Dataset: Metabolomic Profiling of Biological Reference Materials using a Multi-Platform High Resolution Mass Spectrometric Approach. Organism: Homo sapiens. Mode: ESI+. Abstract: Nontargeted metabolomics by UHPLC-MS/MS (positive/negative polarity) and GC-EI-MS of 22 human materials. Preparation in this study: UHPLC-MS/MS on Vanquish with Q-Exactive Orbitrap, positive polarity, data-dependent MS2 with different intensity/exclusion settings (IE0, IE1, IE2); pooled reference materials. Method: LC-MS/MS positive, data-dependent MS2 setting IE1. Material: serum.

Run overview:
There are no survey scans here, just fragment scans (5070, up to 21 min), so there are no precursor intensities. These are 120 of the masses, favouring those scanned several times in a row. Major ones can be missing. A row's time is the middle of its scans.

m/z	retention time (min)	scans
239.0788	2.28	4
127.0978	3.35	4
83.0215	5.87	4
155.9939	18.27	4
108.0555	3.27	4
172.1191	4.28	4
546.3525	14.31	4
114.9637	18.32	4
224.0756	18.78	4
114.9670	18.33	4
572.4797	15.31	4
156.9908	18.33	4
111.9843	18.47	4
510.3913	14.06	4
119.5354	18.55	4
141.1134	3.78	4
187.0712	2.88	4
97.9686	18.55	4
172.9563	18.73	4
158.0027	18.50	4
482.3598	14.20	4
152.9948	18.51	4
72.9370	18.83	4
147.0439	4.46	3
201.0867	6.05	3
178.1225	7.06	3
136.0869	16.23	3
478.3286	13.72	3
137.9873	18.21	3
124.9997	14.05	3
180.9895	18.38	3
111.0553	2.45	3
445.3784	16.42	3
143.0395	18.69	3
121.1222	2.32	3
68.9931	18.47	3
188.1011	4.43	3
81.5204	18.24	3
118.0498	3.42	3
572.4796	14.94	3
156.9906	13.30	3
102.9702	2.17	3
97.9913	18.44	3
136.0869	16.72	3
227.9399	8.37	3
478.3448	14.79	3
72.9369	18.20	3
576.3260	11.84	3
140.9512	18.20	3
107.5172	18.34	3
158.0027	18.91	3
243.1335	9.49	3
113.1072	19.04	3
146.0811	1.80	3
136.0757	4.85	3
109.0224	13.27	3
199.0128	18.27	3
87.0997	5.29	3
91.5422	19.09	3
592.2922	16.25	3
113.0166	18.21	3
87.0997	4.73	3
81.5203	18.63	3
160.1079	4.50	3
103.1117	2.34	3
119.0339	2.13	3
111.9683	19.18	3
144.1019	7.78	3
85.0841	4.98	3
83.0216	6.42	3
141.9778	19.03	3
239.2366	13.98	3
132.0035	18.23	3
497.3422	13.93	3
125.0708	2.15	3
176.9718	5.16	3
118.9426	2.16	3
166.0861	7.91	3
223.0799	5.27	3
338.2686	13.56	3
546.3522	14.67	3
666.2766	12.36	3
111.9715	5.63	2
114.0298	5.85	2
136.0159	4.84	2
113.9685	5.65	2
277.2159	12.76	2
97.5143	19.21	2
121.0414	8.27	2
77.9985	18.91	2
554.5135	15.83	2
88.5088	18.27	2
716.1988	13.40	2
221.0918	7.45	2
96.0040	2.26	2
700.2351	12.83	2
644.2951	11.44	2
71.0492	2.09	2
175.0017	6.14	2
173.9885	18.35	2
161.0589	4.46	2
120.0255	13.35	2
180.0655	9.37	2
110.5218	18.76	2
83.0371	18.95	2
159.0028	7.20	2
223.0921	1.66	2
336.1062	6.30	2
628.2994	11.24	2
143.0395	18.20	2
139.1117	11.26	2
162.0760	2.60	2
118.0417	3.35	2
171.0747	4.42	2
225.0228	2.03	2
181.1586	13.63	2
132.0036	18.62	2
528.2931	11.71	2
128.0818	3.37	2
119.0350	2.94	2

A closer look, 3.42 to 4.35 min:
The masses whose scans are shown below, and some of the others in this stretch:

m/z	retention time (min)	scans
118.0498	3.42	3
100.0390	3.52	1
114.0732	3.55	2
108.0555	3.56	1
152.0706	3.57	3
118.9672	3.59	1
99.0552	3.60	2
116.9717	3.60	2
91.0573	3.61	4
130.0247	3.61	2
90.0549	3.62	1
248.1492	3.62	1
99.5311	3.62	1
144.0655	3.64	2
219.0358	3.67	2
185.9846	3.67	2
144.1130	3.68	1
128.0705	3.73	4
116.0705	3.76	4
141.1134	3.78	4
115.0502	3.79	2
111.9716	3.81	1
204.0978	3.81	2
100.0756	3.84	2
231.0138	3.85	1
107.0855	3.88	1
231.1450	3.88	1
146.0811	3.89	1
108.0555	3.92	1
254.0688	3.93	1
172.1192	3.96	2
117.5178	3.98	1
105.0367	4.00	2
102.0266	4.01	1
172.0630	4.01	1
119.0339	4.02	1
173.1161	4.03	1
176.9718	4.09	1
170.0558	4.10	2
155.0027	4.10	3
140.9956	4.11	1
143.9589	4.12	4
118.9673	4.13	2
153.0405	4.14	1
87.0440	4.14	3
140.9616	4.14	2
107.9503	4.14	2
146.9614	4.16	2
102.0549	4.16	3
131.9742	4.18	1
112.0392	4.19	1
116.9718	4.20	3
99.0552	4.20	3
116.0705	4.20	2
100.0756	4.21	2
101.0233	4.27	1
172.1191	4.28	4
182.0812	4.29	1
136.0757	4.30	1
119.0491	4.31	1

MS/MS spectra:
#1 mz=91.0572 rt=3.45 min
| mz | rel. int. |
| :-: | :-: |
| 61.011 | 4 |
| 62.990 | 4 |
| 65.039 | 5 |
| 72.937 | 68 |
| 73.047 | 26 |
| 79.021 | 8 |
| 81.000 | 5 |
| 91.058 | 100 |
Precursor loses H2O to 73.047.

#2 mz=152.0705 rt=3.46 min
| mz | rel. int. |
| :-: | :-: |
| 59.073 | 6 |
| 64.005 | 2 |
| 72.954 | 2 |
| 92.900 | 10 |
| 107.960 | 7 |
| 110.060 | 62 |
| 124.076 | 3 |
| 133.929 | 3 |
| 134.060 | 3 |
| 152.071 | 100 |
[M+H]+ of C8H9NO2, probably Acetaminophen, CC(=O)Nc1ccc(O)cc1.
Structure candidates for C8H9NO2 [M+H]+, most likely first:
- Acetaminophen, CC(=O)Nc1ccc(O)cc1: 0.72
- none of these: 0.28
Assigned peaks:
- 152.071: precursor
- 134.060: C8H8NO+ loss of H2O
- 124.076: C7H10NO+ loss of CO
- 110.060: C6H8NO+ loss of C2H2O

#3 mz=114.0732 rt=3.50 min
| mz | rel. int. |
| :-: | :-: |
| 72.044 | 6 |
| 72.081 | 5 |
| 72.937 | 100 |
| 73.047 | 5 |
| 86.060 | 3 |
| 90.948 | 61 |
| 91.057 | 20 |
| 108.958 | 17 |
Not annotated.

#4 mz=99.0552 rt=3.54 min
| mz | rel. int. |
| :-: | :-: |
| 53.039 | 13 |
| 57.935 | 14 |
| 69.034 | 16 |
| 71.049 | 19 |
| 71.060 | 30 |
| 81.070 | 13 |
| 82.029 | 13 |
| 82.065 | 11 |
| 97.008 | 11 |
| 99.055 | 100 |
Composition C4H7N2O+; not identified further.

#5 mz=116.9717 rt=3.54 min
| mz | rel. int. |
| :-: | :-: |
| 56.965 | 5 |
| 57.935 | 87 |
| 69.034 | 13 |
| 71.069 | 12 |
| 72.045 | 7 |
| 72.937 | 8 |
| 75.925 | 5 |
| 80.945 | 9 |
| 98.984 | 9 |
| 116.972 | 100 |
Reads as inorganic or metal-containing ion.

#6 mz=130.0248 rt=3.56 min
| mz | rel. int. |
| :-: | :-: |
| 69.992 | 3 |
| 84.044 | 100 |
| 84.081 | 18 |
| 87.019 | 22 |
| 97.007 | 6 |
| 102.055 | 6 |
Composition C3H4N3O3+; not identified further. Possibly formed in the source. Some main peaks are unassigned, so the spectrum may be mixed.

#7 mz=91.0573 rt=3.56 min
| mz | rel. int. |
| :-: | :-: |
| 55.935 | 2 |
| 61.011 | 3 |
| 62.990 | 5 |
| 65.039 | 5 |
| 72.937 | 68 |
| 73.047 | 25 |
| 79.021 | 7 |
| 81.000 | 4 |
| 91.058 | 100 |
Precursor loses H2O to 73.047.

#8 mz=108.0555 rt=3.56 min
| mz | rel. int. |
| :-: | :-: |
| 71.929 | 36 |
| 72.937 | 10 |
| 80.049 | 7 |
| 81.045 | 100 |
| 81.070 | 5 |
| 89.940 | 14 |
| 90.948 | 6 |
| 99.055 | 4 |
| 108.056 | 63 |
C5H6N3+; most likely C5H5N3 as [M+H]+. No structure assigned.
Structure candidates for C5H5N3 [M+H]+, most likely first:
- 2-(1H-pyrazol-5-yl)acetonitrile, N#CCc1ccn[nH]1: 0.07
- 2-(1H-imidazol-5-yl)acetonitrile, N#CCc1cnc[nH]1: 0.07
- none of these: 0.86
Assigned peaks:
- 108.056: precursor
- 81.045: C4H5N2+ loss of HCN

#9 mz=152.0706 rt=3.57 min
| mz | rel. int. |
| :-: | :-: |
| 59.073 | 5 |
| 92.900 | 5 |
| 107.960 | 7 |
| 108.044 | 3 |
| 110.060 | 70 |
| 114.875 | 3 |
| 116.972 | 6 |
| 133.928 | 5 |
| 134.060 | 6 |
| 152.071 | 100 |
[M+H]+ of C8H9NO2, probably Acetaminophen, CC(=O)Nc1ccc(O)cc1.
Structure candidates for C8H9NO2 [M+H]+, most likely first:
- Acetaminophen, CC(=O)Nc1ccc(O)cc1: 0.71
- none of these: 0.29
Assigned peaks:
- 152.071: precursor
- 134.060: C8H8NO+ loss of H2O
- 110.060: C6H8NO+ loss of C2H2O
- 108.044: C6H6NO+ loss of C2H4O

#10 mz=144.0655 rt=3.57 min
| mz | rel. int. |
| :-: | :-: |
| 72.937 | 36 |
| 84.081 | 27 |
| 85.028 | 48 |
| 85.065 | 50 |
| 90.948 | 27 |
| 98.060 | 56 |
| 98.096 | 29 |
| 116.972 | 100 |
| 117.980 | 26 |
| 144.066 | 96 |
Composition C6H10NO3+; not identified further. A better scan would help confirm this.

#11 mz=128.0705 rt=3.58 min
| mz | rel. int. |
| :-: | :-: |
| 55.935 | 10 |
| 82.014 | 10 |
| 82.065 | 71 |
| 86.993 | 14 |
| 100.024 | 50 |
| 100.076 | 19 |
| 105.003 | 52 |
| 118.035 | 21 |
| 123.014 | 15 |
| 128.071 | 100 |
Composition C6H10NO2+; not identified further.

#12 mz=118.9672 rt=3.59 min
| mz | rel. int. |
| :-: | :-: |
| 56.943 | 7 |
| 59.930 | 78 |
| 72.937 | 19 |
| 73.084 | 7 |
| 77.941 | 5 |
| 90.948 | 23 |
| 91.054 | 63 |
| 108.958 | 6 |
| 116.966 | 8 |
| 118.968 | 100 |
Reads as inorganic or metal-containing ion.

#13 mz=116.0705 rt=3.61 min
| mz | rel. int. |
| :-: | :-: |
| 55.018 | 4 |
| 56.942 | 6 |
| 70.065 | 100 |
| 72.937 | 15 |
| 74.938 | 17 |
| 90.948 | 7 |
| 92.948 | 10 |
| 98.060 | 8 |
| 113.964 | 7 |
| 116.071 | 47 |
[M+H]+ of C5H9NO2, probably Proline, O=C(O)C1CCCN1.
Structure candidates for C5H9NO2 [M+H]+, most likely first:
- Proline, O=C(O)C1CCCN1: 0.82
- none of these: 0.18
Assigned peaks:
- 116.071: precursor
- 98.060: C5H8NO+ loss of H2O
- 70.065: C4H8N+ pyrrolinium (proline/pyrrolidine immonium)
- 55.018: C3H3O+ loss of C2H7NO

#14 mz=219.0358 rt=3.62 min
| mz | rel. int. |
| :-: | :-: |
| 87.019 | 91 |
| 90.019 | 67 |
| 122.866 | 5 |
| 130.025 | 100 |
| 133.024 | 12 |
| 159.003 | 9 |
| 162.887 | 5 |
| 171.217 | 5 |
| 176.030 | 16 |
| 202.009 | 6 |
C5H7N4O6+; most likely C5H6N4O6 as [M+H]+. No structure assigned. Class: Carboxylic acids and derivatives.
Structure candidates for C5H6N4O6 [M+H]+, most likely first:
- NC(=O)NC(=O)NC(=O)NC(=O)C(=O)O (in silico): 0.14
- none of these: 0.86
Assigned peaks:
- 202.009: C5H4N3O6+ loss of NH3
- 176.030: C4H6N3O5+ loss of HNCO
- 159.003: C4H3N2O5+ loss of CH4N2O
- 133.024: C3H5N2O4+ loss of C2H2N2O2
- 130.025: C3H4N3O3+ loss of C2H3NO3
- 90.019: C2H4NO3+ loss of C3H3N3O3
- 87.019: C2H3N2O2+ loss of C3H4N2O4

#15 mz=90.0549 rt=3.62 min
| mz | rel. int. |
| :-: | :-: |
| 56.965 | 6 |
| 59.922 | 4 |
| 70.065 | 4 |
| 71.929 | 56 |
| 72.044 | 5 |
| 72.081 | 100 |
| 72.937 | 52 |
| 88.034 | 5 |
Tentative composition C3H8NO2+. Some main peaks are unassigned, so the spectrum may be mixed.

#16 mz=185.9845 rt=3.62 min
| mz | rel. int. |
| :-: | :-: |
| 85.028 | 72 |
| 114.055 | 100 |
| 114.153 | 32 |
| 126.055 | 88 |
Likely iron adduct ion: FeC5H8NO3+. A better scan would help confirm this.

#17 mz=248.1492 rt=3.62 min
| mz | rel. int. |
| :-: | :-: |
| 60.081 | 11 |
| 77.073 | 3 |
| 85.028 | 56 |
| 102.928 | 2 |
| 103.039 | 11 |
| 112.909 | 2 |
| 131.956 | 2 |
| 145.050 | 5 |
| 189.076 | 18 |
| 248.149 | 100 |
[M+H]+ of CAR 4:0;O, C11H21NO5 (rule-based lipid annotation). The places of the oxygens and of any double bond are not determined.
Assigned peaks:
- 248.149: precursor
- 189.076: C8H13O5+ loss of C3H9N
- 145.050: C6H9O4+ loss of C5H13NO
- 103.039: C4H7O3+ loss of C7H15NO2
- 85.028: C4H5O2+ loss of C7H17NO3
- 60.081: C3H10N+ loss of C8H12O5

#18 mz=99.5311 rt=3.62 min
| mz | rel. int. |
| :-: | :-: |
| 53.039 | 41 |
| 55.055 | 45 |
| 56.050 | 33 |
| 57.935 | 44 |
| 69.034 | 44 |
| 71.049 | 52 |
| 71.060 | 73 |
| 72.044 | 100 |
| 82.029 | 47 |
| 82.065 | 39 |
Unknown.

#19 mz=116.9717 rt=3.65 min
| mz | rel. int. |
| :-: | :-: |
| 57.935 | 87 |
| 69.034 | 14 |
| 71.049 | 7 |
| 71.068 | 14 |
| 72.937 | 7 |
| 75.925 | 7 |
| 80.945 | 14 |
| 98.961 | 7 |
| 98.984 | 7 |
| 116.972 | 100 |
Reads as inorganic or metal-containing ion.

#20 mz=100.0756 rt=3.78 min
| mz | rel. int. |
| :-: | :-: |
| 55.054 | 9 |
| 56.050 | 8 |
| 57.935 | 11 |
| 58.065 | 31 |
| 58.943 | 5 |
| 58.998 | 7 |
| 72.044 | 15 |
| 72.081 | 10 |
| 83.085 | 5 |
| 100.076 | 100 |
Composition C5H10NO+; not identified further.
Assigned peaks:
- 100.076: precursor
- 72.081: C4H10N+ loss of CO
- 72.044: C3H6NO+ loss of C2H4
- 58.065: C3H8N+ loss of C2H2O
- 56.050: C3H6N+ loss of C2H4O
- 55.054: C4H7+ loss of CH3NO

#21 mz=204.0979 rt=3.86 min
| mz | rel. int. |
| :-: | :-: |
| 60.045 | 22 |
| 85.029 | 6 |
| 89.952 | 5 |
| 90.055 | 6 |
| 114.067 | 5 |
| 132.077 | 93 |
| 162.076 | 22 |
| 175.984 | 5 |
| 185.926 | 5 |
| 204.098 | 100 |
C7H14N3O4+; most likely C7H13N3O4 as [M+H]+. No structure assigned.
Structure candidates for C7H13N3O4 [M+H]+, most likely first:
- 2-[2-[carbamimidoyl(methyl)amino]acetyl]oxypropanoic acid, CC(OC(=O)CN(C)C(=N)N)C(=O)O: 0.45
- [2-[carbamimidoyl(methyl)amino]acetyl] 2-hydroxypropanoate, CC(O)C(=O)OC(=O)CN(C)C(=N)N: 0.04
- none of these: 0.51
Assigned peaks:
- 204.098: precursor
- 162.076: C6H12NO4+ loss of CH2N2
- 132.077: C4H10N3O2+ loss of C3H4O2
- 114.067: C4H8N3O+ loss of C3H6O3
- 90.055: C3H8NO2+ loss of C4H6N2O2
- 85.029: C4H5O2+ loss of C3H9N3O2
- 60.045: C2H6NO+ loss of C5H8N2O3

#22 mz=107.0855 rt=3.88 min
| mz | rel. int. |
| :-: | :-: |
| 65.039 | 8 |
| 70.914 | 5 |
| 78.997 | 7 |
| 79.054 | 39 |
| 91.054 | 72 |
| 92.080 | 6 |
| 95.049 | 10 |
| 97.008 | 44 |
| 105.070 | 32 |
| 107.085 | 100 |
Composition C8H11+; not identified further.
Structure candidates for C8H12O [M+H-H2O]+, most likely first:
- 2,5-dimethylcyclohexa-2,4-dien-1-ol, CC1=CC=C(C)C(O)C1: 0.07
- 1,5-dimethylcyclohexa-2,4-dien-1-ol, CC1=CC=CC(C)(O)C1: 0.06
- 1,4-dimethylcyclohexa-2,4-dien-1-ol, CC1=CCC(C)(O)C=C1: 0.05
- none of these: 0.82
Assigned peaks:
- 107.085: precursor
- 91.054: C7H7+ loss of CH4
- 79.054: C6H7+ loss of C2H4
- 65.039: C5H5+ loss of C3H6

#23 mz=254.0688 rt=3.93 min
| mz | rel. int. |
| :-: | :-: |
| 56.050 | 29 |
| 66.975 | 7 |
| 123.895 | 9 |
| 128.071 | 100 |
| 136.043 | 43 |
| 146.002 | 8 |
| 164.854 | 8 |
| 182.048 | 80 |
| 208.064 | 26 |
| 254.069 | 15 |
C8H16NO6S+; most likely C8H15NO6S as [M+H]+. No structure assigned. Class: Carboxylic acids and derivatives.
Structure candidates for C8H15NO6S [M+H]+, most likely first:
- CC(O)C(=O)NC(CCS(C)(=O)=O)C(=O)O (in silico): 0.21
- none of these: 0.79
Assigned peaks:
- 254.069: precursor
- 208.064: C7H14NO4S+ loss of CH2O2
- 182.048: C5H12NO4S+ loss of C3H4O2
- 136.043: C4H10NO2S+ loss of C4H6O4
- 128.071: C6H10NO2+ loss of C2H6O4S
- 56.050: C3H6N+ loss of C5H10O6S

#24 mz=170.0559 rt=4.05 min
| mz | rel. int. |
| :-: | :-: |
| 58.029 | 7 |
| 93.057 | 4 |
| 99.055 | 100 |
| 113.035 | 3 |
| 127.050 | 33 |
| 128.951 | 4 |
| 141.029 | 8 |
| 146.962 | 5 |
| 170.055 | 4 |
C6H8N3O3+; most likely C6H7N3O3 as [M+H]+. No structure assigned.
Assigned peaks:
- 170.055: precursor
- 141.029: C5H5N2O3+ loss of CH3N
- 127.050: C5H7N2O2+ loss of HNCO
- 99.055: C4H7N2O+ loss of C2HNO2
- 58.029: C2H4NO+ loss of C4H4N2O2

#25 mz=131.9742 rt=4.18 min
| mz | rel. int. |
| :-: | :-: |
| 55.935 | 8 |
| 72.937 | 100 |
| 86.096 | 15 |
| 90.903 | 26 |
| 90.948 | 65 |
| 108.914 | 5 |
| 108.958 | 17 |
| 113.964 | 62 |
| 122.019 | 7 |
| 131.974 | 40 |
Likely iron adduct ion: FeC2H6NO2+.

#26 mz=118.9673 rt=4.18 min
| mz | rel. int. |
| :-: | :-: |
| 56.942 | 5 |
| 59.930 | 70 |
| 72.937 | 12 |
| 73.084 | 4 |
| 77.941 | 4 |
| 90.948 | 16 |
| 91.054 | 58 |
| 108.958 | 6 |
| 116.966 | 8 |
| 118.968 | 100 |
Reads as inorganic or metal-containing ion.

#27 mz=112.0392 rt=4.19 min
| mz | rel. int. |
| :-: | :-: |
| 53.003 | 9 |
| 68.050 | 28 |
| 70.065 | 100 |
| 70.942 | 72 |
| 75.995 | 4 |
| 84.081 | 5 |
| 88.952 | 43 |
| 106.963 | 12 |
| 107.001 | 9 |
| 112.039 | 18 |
C5H6NO2+; most likely C5H5NO2 as [M+H]+. No structure assigned. Some main peaks are unassigned, so the spectrum may be mixed.

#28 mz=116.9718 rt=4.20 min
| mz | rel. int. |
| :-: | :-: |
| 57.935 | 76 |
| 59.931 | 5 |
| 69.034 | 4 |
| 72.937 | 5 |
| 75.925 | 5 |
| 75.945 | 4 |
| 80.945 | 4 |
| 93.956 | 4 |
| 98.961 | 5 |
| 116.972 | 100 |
Reads as inorganic or metal-containing ion.

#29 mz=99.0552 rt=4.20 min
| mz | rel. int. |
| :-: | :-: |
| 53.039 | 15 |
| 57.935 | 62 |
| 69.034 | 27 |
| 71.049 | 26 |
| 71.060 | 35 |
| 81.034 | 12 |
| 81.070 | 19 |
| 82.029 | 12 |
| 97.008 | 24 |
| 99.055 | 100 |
Composition C4H7N2O+; not identified further.

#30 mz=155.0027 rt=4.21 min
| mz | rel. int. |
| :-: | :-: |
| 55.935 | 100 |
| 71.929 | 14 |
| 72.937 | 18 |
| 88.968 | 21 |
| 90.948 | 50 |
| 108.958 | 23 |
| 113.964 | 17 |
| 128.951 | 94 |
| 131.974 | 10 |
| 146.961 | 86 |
Reads as inorganic or metal-containing ion.

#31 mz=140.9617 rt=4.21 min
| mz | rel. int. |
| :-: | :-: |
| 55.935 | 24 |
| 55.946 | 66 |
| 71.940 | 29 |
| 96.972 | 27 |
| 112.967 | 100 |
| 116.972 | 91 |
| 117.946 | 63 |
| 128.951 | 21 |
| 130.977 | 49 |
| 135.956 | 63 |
Reads as inorganic or metal-containing ion.

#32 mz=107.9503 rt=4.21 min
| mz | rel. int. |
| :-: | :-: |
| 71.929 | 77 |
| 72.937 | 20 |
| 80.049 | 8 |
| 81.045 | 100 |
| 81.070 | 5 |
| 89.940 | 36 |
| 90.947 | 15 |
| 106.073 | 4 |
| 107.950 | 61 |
Reads as inorganic or metal-containing ion.

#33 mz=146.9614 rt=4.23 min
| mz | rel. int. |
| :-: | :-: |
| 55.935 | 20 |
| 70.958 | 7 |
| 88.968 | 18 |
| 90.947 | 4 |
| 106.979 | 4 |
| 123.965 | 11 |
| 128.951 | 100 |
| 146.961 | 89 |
Reads as inorganic or metal-containing ion.

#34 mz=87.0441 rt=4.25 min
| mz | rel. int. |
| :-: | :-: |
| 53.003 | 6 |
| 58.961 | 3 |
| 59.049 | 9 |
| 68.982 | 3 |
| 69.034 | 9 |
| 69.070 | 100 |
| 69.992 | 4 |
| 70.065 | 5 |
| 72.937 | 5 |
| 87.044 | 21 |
Composition C4H7O2+; not identified further. A better scan would help confirm this. Some main peaks are unassigned, so the spectrum may be mixed.

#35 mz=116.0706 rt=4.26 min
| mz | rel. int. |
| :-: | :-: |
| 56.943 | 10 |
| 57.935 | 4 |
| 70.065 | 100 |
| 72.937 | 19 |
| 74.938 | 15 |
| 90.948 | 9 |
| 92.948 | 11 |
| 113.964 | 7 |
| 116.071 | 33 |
[M+H]+ of C5H9NO2, probably Proline, O=C(O)C1CCCN1.
Structure candidates for C5H9NO2 [M+H]+, most likely first:
- Proline, O=C(O)C1CCCN1: 0.82
- none of these: 0.18
Assigned peaks:
- 116.071: precursor
- 70.065: C4H8N+ pyrrolinium (proline/pyrrolidine immonium)

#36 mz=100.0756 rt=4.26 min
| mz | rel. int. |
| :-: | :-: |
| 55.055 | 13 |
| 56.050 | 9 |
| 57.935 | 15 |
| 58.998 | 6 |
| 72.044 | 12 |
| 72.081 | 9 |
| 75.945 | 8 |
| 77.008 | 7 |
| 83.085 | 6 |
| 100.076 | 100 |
Composition C5H10NO+; not identified further.

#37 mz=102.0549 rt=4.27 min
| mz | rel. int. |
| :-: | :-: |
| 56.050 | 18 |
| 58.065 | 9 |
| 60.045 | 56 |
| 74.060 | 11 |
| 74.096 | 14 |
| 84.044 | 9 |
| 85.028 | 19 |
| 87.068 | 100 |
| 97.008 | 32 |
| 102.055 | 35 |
Composition C4H8NO2+; not identified further.

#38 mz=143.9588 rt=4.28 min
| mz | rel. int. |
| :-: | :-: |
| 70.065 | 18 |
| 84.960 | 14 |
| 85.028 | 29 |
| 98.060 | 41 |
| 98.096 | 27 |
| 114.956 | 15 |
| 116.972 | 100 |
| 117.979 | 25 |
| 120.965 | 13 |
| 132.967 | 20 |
Reads as inorganic or metal-containing ion.

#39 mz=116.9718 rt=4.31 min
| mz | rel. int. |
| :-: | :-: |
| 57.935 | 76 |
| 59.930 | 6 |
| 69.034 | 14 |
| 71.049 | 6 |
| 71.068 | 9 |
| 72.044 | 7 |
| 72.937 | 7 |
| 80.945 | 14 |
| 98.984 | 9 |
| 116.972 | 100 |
Reads as inorganic or metal-containing ion.

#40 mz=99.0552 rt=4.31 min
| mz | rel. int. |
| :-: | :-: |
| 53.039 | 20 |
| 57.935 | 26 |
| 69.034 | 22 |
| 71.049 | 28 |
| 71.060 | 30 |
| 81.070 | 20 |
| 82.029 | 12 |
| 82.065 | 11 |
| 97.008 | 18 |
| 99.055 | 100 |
Composition C4H7N2O+; not identified further.

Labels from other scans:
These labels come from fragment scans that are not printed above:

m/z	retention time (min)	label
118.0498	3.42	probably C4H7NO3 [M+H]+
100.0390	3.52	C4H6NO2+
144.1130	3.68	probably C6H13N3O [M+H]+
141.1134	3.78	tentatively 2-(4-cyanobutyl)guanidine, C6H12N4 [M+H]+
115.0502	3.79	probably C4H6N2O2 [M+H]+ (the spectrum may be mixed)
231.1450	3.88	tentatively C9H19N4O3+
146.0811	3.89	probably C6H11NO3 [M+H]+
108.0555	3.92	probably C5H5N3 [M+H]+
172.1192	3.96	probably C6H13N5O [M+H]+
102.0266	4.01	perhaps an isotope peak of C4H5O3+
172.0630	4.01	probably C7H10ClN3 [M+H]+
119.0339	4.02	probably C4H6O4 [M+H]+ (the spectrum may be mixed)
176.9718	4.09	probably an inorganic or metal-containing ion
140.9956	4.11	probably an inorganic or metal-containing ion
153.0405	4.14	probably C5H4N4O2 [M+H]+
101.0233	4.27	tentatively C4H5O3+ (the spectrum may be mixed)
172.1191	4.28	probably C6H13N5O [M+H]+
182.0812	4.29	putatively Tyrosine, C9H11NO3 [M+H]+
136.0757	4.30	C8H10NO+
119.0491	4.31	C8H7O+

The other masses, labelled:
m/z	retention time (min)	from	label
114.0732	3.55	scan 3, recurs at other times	unknown (perhaps background, or a peak's tail)
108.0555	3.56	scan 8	probably C5H5N3 [M+H]+
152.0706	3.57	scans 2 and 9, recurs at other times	likely Acetaminophen, C8H9NO2 [M+H]+ (perhaps background, or a peak's tail)
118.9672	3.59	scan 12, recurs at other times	probably an inorganic or metal-containing ion (perhaps background, or a peak's tail)
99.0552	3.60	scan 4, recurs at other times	probably C4H7N2O+ (perhaps background, or a peak's tail)
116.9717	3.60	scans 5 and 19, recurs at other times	probably an inorganic or metal-containing ion (perhaps background, or a peak's tail)
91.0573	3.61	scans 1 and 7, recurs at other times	unknown (perhaps background, or a peak's tail)
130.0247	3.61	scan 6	probably C3H4N3O3+ (the spectrum may be mixed)
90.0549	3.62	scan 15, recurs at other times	tentatively C3H8NO2+ (the spectrum may be mixed) (perhaps background, or a peak's tail)
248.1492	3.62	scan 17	CAR 4:0;O, C11H21NO5 [M+H]+
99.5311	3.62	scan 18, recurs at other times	unknown (perhaps background, or a peak's tail)
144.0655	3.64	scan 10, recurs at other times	probably C6H10NO3+ (perhaps background, or a peak's tail)
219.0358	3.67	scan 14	probably C5H6N4O6 [M+H]+
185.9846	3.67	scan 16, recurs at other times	probably an iron adduct ion (perhaps background, or a peak's tail)
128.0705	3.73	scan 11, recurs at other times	probably C6H10NO2+ (perhaps background, or a peak's tail)
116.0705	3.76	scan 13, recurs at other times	likely Proline, C5H9NO2 [M+H]+ (perhaps background, or a peak's tail)
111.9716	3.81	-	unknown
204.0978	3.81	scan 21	probably C7H13N3O4 [M+H]+
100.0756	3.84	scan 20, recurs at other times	C5H10NO+ (perhaps background, or a peak's tail)
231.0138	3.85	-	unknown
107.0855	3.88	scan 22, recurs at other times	C8H11+ (perhaps background, or a peak's tail)
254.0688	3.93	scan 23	probably C8H15NO6S [M+H]+
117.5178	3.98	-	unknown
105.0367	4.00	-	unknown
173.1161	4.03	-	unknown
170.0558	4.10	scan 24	probably C6H7N3O3 [M+H]+
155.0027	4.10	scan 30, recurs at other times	probably an inorganic or metal-containing ion (perhaps background, or a peak's tail)
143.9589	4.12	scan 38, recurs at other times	probably an inorganic or metal-containing ion (perhaps background, or a peak's tail)
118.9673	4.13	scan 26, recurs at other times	probably an inorganic or metal-containing ion (perhaps background, or a peak's tail)
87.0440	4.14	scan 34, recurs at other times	probably C4H7O2+ (the spectrum may be mixed) (perhaps background, or a peak's tail)
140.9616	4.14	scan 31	probably an inorganic or metal-containing ion
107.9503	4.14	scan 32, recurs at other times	probably an inorganic or metal-containing ion (perhaps background, or a peak's tail)
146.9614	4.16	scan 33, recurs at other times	probably an inorganic or metal-containing ion (perhaps background, or a peak's tail)
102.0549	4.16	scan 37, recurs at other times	probably C4H8NO2+ (perhaps background, or a peak's tail)
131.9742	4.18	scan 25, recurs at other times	probably an iron adduct ion (perhaps background, or a peak's tail)
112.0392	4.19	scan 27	probably C5H5NO2 [M+H]+ (the spectrum may be mixed)
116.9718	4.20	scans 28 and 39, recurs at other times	probably an inorganic or metal-containing ion (perhaps background, or a peak's tail)
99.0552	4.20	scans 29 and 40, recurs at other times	probably C4H7N2O+ (perhaps background, or a peak's tail)
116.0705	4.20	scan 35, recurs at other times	likely Proline, C5H9NO2 [M+H]+ (perhaps background, or a peak's tail)
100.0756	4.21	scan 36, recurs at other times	probably C5H10NO+ (perhaps background, or a peak's tail)